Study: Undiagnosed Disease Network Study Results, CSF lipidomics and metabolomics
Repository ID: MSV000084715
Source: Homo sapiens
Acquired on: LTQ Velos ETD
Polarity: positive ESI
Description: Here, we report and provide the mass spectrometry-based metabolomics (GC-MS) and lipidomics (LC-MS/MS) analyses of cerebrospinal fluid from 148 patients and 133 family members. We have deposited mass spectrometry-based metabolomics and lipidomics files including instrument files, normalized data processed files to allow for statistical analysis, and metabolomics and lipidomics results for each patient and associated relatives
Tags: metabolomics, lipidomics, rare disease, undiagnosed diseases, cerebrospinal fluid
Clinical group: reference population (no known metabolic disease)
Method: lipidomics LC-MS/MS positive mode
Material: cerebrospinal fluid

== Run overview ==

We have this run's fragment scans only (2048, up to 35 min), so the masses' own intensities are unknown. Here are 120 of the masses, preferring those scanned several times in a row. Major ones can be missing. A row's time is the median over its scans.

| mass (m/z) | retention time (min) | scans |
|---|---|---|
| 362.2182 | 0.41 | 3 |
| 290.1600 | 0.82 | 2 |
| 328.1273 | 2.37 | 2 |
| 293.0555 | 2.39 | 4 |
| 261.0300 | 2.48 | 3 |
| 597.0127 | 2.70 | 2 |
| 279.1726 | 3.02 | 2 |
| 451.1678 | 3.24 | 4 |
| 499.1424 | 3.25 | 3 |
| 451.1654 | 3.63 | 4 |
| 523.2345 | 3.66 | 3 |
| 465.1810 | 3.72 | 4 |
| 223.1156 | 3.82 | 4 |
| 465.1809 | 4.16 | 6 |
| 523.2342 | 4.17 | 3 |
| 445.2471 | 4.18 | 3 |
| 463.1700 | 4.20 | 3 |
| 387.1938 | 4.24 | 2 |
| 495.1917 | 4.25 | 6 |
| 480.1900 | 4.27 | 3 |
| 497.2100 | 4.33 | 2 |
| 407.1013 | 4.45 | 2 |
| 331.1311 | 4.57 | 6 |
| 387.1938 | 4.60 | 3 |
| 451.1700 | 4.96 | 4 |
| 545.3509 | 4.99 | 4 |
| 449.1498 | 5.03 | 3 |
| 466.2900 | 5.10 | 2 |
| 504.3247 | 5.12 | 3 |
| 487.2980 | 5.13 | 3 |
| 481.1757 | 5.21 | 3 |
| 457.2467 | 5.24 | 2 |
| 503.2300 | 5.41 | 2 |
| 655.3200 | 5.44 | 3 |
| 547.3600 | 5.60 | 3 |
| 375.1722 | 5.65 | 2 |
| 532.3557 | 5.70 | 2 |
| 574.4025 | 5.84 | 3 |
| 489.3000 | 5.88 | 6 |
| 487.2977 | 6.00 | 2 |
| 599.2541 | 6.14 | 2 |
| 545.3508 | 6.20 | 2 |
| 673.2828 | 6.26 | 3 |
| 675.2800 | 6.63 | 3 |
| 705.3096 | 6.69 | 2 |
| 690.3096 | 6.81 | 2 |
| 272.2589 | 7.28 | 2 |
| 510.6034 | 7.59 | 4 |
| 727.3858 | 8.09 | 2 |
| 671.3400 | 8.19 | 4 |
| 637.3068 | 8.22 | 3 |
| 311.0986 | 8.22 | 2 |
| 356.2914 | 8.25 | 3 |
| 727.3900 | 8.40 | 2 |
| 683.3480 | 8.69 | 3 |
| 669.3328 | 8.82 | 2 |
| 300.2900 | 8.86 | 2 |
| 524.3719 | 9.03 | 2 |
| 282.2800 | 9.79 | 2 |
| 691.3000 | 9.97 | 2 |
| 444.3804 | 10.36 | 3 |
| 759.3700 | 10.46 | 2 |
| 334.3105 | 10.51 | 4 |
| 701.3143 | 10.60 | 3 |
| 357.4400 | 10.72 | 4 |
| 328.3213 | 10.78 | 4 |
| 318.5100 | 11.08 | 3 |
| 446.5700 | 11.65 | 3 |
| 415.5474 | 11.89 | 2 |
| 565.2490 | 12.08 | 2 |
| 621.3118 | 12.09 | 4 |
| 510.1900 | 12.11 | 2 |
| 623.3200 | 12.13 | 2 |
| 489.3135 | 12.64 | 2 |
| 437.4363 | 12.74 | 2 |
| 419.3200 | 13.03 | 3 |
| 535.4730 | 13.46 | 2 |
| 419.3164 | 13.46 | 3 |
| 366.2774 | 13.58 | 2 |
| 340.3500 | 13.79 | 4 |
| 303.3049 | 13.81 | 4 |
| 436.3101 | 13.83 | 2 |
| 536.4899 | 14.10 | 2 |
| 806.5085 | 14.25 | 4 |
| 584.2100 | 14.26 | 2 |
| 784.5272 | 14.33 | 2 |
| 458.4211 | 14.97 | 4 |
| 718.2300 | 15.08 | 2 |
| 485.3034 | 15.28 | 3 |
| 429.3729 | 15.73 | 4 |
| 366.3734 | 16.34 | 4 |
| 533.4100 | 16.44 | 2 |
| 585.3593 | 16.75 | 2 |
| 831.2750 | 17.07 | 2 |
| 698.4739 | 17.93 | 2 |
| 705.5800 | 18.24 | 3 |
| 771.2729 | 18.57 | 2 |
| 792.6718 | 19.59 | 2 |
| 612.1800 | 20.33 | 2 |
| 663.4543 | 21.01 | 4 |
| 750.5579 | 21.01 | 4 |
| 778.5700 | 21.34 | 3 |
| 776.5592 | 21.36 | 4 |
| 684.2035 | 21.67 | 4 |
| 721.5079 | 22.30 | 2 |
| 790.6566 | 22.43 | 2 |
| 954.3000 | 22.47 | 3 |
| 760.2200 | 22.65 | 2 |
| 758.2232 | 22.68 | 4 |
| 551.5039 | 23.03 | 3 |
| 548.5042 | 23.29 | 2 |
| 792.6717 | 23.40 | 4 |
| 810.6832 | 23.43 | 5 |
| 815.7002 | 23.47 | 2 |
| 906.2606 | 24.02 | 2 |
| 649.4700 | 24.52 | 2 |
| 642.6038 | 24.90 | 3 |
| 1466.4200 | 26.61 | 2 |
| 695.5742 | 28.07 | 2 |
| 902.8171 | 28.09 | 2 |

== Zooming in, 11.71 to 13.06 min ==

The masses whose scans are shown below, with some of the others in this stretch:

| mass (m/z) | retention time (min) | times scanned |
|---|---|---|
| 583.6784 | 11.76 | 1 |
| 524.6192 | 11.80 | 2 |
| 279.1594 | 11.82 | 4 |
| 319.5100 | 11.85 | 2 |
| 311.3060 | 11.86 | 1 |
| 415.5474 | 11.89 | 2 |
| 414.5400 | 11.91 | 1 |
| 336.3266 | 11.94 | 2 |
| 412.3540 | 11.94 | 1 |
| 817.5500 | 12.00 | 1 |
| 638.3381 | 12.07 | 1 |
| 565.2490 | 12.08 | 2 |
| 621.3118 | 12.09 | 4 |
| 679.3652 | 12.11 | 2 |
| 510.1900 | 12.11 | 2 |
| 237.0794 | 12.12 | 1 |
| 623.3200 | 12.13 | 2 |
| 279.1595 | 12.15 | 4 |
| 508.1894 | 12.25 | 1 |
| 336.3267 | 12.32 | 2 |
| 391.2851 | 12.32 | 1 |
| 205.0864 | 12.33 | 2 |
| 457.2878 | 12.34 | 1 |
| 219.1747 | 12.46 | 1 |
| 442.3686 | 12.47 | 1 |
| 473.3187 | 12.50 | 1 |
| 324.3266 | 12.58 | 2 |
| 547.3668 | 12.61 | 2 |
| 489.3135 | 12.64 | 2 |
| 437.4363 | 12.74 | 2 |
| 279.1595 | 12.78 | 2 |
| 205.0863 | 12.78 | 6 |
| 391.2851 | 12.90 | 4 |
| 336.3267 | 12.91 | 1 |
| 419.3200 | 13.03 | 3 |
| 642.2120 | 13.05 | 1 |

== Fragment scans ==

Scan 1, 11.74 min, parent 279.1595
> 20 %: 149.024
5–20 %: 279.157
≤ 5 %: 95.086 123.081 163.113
Tentatively Dibutyl phthalate, CCCCOC(=O)c1ccccc1C(=O)OCCCC or a related isomer (C16H22O4, [M+H]+). Confidence 0.51. Likely class: Benzene and substituted derivatives.
Ranked candidates for C16H22O4 [M+H]+:
  Dibutyl phthalate, CCCCOC(=O)c1ccccc1C(=O)OCCCC, p=38%
  Octyl hydrogen phthalate, CCCCCCCCOC(=O)c1ccccc1C(=O)O, p=6%
  Diisobutyl phthalate, CC(C)COC(=O)c1ccccc1C(=O)OCC(C)C, p=6%
  none of these, p=50%
Assigned peaks:
  m/z 279.157 precursor
  m/z 149.024 C8H5O3+

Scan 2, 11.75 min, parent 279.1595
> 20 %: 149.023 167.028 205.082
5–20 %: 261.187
Ion formula C16H23O4+; adduct and structure open. A better scan would help confirm this. Much of the strong signal is not assigned to this ion.

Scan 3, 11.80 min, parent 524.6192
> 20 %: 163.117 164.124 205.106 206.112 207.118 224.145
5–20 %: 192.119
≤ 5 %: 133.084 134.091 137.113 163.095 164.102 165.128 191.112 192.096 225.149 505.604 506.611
Reads as inorganic or metal-containing ion. A better scan would help confirm this. Confidence 0.78.

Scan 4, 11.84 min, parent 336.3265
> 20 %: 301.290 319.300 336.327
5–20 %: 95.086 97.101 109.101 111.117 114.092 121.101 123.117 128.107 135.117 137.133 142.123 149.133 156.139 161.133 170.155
Ion formula C22H42NO+; adduct and structure open. Confidence 0.99.
Assigned peaks:
  m/z 336.327 precursor
  m/z 319.300 C22H39O+
  m/z 301.290 C22H37+
  m/z 170.155 C10H20NO+
  m/z 161.133 C12H17+
  m/z 156.139 C9H18NO+
  m/z 149.133 C11H17+
  m/z 142.123 C8H16NO+
  m/z 137.133 C10H17+
  m/z 135.117 C10H15+
  m/z 128.107 C7H14NO+
  m/z 123.117 C9H15+
  m/z 121.101 C9H13+
  m/z 114.092 C6H12NO+
  m/z 111.117 C8H15+
  m/z 109.101 C8H13+
  m/z 97.101 C7H13+
  m/z 95.086 C7H11+

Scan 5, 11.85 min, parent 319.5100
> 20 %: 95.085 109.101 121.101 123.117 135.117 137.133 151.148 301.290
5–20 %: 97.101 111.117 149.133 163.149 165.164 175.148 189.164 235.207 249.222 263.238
Low-mass fragments fit 111.117 C8H15+, 109.101 C8H13+, 97.101 C7H13+, 95.085 C7H11+. No formula scored well. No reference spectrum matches.

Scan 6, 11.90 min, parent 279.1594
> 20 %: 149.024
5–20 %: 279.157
Tentatively Dibutyl phthalate, CCCCOC(=O)c1ccccc1C(=O)OCCCC or a related isomer (C16H22O4, [M+H]+). Confidence 0.52. Likely class: Benzene and substituted derivatives.
Assigned peaks:
  m/z 279.157 precursor
  m/z 149.024 C8H5O3+

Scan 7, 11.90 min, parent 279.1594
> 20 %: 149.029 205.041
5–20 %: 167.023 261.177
Tentative composition C16H23O4+. Much of the strong signal is not assigned to this ion.

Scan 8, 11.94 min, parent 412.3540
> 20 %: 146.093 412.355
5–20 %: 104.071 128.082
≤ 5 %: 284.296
C23H46N3O3+; most likely C23H45N3O3 as [M+H]+. No structure assigned. Confidence 0.97.
Ranked candidates for C23H45N3O3 [M+H]+:
  CCCCCCCCCCCCCCCCCC(=O)NC(=N)N(C)CC(=O)OC (in silico), p=13%
  CCCCCCCCCCCCCCCCCC(=O)N(CCCC(=O)O)C(=N)N (in silico), p=3%
  none of these, p=84%
Assigned peaks:
  m/z 412.355 precursor
  m/z 146.093 C5H12N3O2+
  m/z 128.082 C5H10N3O+
  m/z 104.071 C4H10NO2+

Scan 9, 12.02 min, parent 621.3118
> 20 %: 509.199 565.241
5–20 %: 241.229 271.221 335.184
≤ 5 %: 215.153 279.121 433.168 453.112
Ion formula C33H51O7P2+; adduct and structure open. A better scan would help confirm this. Much of the strong signal is not assigned to this ion.

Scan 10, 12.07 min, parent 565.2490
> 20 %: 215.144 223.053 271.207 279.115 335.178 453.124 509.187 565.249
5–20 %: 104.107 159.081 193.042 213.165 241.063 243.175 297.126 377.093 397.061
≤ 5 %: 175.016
Tentative composition C29H43O7P2+. Confidence 0.58.
Assigned peaks:
  m/z 565.249 precursor
  m/z 509.187 C25H35O7P2+
  m/z 453.124 C21H27O7P2+
  m/z 397.061 C17H19O7P2+
  m/z 377.093 C15H23O7P2+
  m/z 335.178 C19H28O3P+
  m/z 297.126 C15H22O4P+
  m/z 279.115 C15H20O3P+
  m/z 271.207 C19H27O+
  m/z 243.175 C17H23O+
  m/z 241.063 C11H14O4P+
  m/z 223.053 C11H12O3P+
  m/z 215.144 C15H19O+
  m/z 213.165 C16H21+
  m/z 175.016 C6H8O4P+
  m/z 159.081 C11H11O+

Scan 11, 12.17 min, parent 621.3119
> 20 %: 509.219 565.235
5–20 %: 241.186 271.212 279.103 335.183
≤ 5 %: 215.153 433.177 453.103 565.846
Ion formula C33H51O7P2+; adduct and structure open. A better scan would help confirm this. Much of the strong signal is not assigned to this ion.

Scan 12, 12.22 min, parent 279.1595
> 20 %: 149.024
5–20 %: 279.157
C16H23O4+; most likely C16H22O4 as [M+H]+. No structure assigned. Confidence 0.86. Likely class: Benzene and substituted derivatives.
Ranked candidates for C16H22O4 [M+H]+:
  Dibutyl phthalate, CCCCOC(=O)c1ccccc1C(=O)OCCCC, p=35%
  Diisobutyl phthalate, CC(C)COC(=O)c1ccccc1C(=O)OCC(C)C, p=7%
  Octyl hydrogen phthalate, CCCCCCCCOC(=O)c1ccccc1C(=O)O, p=6%
  none of these, p=52%
Assigned peaks:
  m/z 279.157 precursor
  m/z 149.024 C8H5O3+

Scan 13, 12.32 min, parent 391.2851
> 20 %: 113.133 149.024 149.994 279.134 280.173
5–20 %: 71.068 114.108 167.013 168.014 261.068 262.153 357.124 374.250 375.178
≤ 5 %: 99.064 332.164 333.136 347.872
C24H39O4+; most likely C24H38O4 as [M+H]+. No structure assigned.

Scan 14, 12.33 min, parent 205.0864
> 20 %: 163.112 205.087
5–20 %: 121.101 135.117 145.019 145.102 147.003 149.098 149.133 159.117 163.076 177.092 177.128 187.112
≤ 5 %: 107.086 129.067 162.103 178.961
Tentative composition C12H13O3+. A better scan would help confirm this.

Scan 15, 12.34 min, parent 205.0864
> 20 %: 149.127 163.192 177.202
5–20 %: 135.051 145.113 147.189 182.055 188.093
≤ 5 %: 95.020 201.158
Tentative composition C12H13O3+. A better scan would help confirm this. Much of the strong signal is not assigned to this ion.

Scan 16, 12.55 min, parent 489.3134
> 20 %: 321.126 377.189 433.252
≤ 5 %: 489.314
C29H46O4P+; most likely C29H45O4P as [M+H]+. No structure assigned. Confidence 0.92.
Ranked candidates for C29H45O4P [M+H]+:
  bis(2,4-ditert-butylphenyl) methyl phosphate, COP(=O)(Oc1ccc(C(C)(C)C)cc1C(C)(C)C)Oc1ccc(C(C)(C)C)cc1C(C)(C)C, p=37%
  none of these, p=63%
Assigned peaks:
  m/z 489.314 precursor
  m/z 433.252 C25H38O4P+
  m/z 377.189 C21H30O4P+
  m/z 321.126 C17H22O4P+

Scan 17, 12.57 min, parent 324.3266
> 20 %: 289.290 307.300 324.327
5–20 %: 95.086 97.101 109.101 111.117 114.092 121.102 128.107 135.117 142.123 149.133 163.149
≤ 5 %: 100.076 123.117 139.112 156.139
C21H42NO+; most likely C21H41NO as [M+H]+. No structure assigned. Confidence 0.94. Likely class: Fatty Acyls.
Assigned peaks:
  m/z 324.327 precursor
  m/z 307.300 C21H39O+
  m/z 289.290 C21H37+
  m/z 163.149 C12H19+
  m/z 156.139 C9H18NO+
  m/z 149.133 C11H17+
  m/z 142.123 C8H16NO+
  m/z 139.112 C9H15O+
  m/z 135.117 C10H15+
  m/z 128.107 C7H14NO+
  m/z 123.117 C9H15+
  m/z 121.102 C9H13+
  m/z 114.092 C6H12NO+
  m/z 111.117 C8H15+
  m/z 109.101 C8H13+
  m/z 100.076 C5H10NO+
  m/z 97.101 C7H13+
  m/z 95.086 C7H11+

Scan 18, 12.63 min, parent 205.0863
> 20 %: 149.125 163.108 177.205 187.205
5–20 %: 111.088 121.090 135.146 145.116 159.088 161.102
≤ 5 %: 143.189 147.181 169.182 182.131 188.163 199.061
Tentative composition C12H13O3+. A better scan would help confirm this. Much of the strong signal is not assigned to this ion.

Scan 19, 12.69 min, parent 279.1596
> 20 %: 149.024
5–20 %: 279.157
C16H23O4+; most likely C16H22O4 as [M+H]+. No structure assigned. Confidence 0.78. Likely class: Benzene and substituted derivatives.
Ranked candidates for C16H22O4 [M+H]+:
  Dibutyl phthalate, CCCCOC(=O)c1ccccc1C(=O)OCCCC, p=30%
  Diisobutyl phthalate, CC(C)COC(=O)c1ccccc1C(=O)OCC(C)C, p=7%
  Octyl hydrogen phthalate, CCCCCCCCOC(=O)c1ccccc1C(=O)O, p=6%
  none of these, p=57%
Assigned peaks:
  m/z 279.157 precursor
  m/z 149.024 C8H5O3+

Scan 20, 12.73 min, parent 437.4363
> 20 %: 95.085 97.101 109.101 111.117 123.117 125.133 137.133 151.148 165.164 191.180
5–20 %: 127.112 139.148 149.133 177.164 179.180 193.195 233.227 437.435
C29H57O2+; most likely C29H56O2 as [M+H]+. No structure assigned. Confidence 0.86.
Assigned peaks:
  m/z 437.435 precursor
  m/z 233.227 C17H29+
  m/z 193.195 C14H25+
  m/z 191.180 C14H23+
  m/z 179.180 C13H23+
  m/z 177.164 C13H21+
  m/z 165.164 C12H21+
  m/z 151.148 C11H19+
  m/z 149.133 C11H17+
  m/z 139.148 C10H19+
  m/z 137.133 C10H17+
  m/z 127.112 C8H15O+
  m/z 125.133 C9H17+
  m/z 123.117 C9H15+
  m/z 111.117 C8H15+
  m/z 109.101 C8H13+
  m/z 97.101 C7H13+
  m/z 95.085 C7H11+

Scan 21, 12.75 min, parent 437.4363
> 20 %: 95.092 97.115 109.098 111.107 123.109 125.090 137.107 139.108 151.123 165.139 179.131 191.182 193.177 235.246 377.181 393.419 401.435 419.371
Ion formula C29H57O2+; adduct and structure open. A better scan would help confirm this. Much of the strong signal is not assigned to this ion.

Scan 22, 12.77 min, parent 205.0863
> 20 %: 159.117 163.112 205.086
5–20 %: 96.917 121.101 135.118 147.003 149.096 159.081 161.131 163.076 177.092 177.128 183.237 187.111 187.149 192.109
Tentative composition C12H13O3+. A better scan would help confirm this.

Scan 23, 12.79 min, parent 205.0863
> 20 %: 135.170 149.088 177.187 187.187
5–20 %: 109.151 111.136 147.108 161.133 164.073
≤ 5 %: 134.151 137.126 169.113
Tentative composition C12H13O3+. A better scan would help confirm this. Much of the strong signal is not assigned to this ion.

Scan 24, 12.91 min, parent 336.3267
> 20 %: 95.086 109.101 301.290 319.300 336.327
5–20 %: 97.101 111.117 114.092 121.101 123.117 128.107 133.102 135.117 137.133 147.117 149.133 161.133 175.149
Ion formula C22H42NO+; adduct and structure open. Confidence 0.99.
Assigned peaks:
  m/z 336.327 precursor
  m/z 319.300 C22H39O+
  m/z 301.290 C22H37+
  m/z 175.149 C13H19+
  m/z 161.133 C12H17+
  m/z 149.133 C11H17+
  m/z 147.117 C11H15+
  m/z 137.133 C10H17+
  m/z 135.117 C10H15+
  m/z 133.102 C10H13+
  m/z 128.107 C7H14NO+
  m/z 123.117 C9H15+
  m/z 121.101 C9H13+
  m/z 114.092 C6H12NO+
  m/z 111.117 C8H15+
  m/z 109.101 C8H13+
  m/z 97.101 C7H13+
  m/z 95.086 C7H11+

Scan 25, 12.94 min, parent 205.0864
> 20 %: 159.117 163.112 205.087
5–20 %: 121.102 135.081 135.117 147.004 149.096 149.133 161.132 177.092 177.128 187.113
Tentative composition C12H13O3+. A better scan would help confirm this.

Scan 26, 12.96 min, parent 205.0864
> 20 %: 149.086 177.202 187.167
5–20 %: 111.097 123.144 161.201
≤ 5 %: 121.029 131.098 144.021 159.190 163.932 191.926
Tentative composition C12H13O3+. A better scan would help confirm this. Much of the strong signal is not assigned to this ion.

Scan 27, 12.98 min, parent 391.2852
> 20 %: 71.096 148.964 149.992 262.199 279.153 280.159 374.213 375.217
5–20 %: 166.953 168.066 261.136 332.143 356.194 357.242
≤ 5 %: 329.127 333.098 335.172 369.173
Tentative composition C24H39O4+. A better scan would help confirm this. Much of the strong signal is not assigned to this ion.

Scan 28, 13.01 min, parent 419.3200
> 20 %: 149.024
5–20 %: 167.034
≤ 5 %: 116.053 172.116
Ranked ion formulas (unconfirmed): C23H47O4S+ 0.18. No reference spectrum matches.

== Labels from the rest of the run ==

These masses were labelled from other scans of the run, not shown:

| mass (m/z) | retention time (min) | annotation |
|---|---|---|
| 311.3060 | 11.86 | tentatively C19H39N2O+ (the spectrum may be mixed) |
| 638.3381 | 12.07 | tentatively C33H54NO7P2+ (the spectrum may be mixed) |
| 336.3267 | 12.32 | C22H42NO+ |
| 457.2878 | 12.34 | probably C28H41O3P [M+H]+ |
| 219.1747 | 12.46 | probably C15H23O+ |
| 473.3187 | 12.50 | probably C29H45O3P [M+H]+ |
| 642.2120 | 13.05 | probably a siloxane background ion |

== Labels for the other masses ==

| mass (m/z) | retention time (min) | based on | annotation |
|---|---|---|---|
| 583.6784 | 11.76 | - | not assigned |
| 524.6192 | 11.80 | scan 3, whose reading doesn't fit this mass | not assigned |
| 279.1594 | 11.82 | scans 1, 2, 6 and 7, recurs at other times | tentatively Dibutyl phthalate or an isomer, C16H22O4 [M+H]+, usually a lab contaminant (perhaps background, or a peak's tail) |
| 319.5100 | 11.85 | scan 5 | not assigned |
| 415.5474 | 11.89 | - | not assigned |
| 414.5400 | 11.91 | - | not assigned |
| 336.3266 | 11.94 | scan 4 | C22H42NO+ |
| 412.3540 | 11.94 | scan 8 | probably C23H45N3O3 [M+H]+ |
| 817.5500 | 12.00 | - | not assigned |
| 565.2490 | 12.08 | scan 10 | tentatively C29H43O7P2+ |
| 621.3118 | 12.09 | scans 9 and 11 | probably C33H51O7P2+ (the spectrum may be mixed) |
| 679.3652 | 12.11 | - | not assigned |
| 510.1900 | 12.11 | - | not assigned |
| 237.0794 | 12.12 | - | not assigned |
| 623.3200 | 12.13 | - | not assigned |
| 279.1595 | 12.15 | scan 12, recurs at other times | probably C16H22O4 [M+H]+ (perhaps background, or a peak's tail) |
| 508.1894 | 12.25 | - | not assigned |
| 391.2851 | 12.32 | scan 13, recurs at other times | probably C24H38O4 [M+H]+ (perhaps background, or a peak's tail) |
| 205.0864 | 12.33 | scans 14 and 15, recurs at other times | tentatively C12H13O3+ (perhaps background, or a peak's tail) |
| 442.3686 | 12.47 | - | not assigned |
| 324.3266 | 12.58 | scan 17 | probably C21H41NO [M+H]+ |
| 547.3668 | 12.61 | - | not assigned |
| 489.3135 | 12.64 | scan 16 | probably C29H45O4P [M+H]+ |
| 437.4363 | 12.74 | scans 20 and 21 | probably C29H56O2 [M+H]+ |
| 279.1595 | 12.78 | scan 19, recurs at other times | probably C16H22O4 [M+H]+ (perhaps background, or a peak's tail) |
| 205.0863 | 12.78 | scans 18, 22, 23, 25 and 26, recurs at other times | tentatively C12H13O3+ (the spectrum may be mixed) (perhaps background, or a peak's tail) |
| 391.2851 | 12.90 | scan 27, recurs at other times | tentatively C24H39O4+ (the spectrum may be mixed) (perhaps background, or a peak's tail) |
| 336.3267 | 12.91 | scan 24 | C22H42NO+ |
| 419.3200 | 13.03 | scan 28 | not assigned |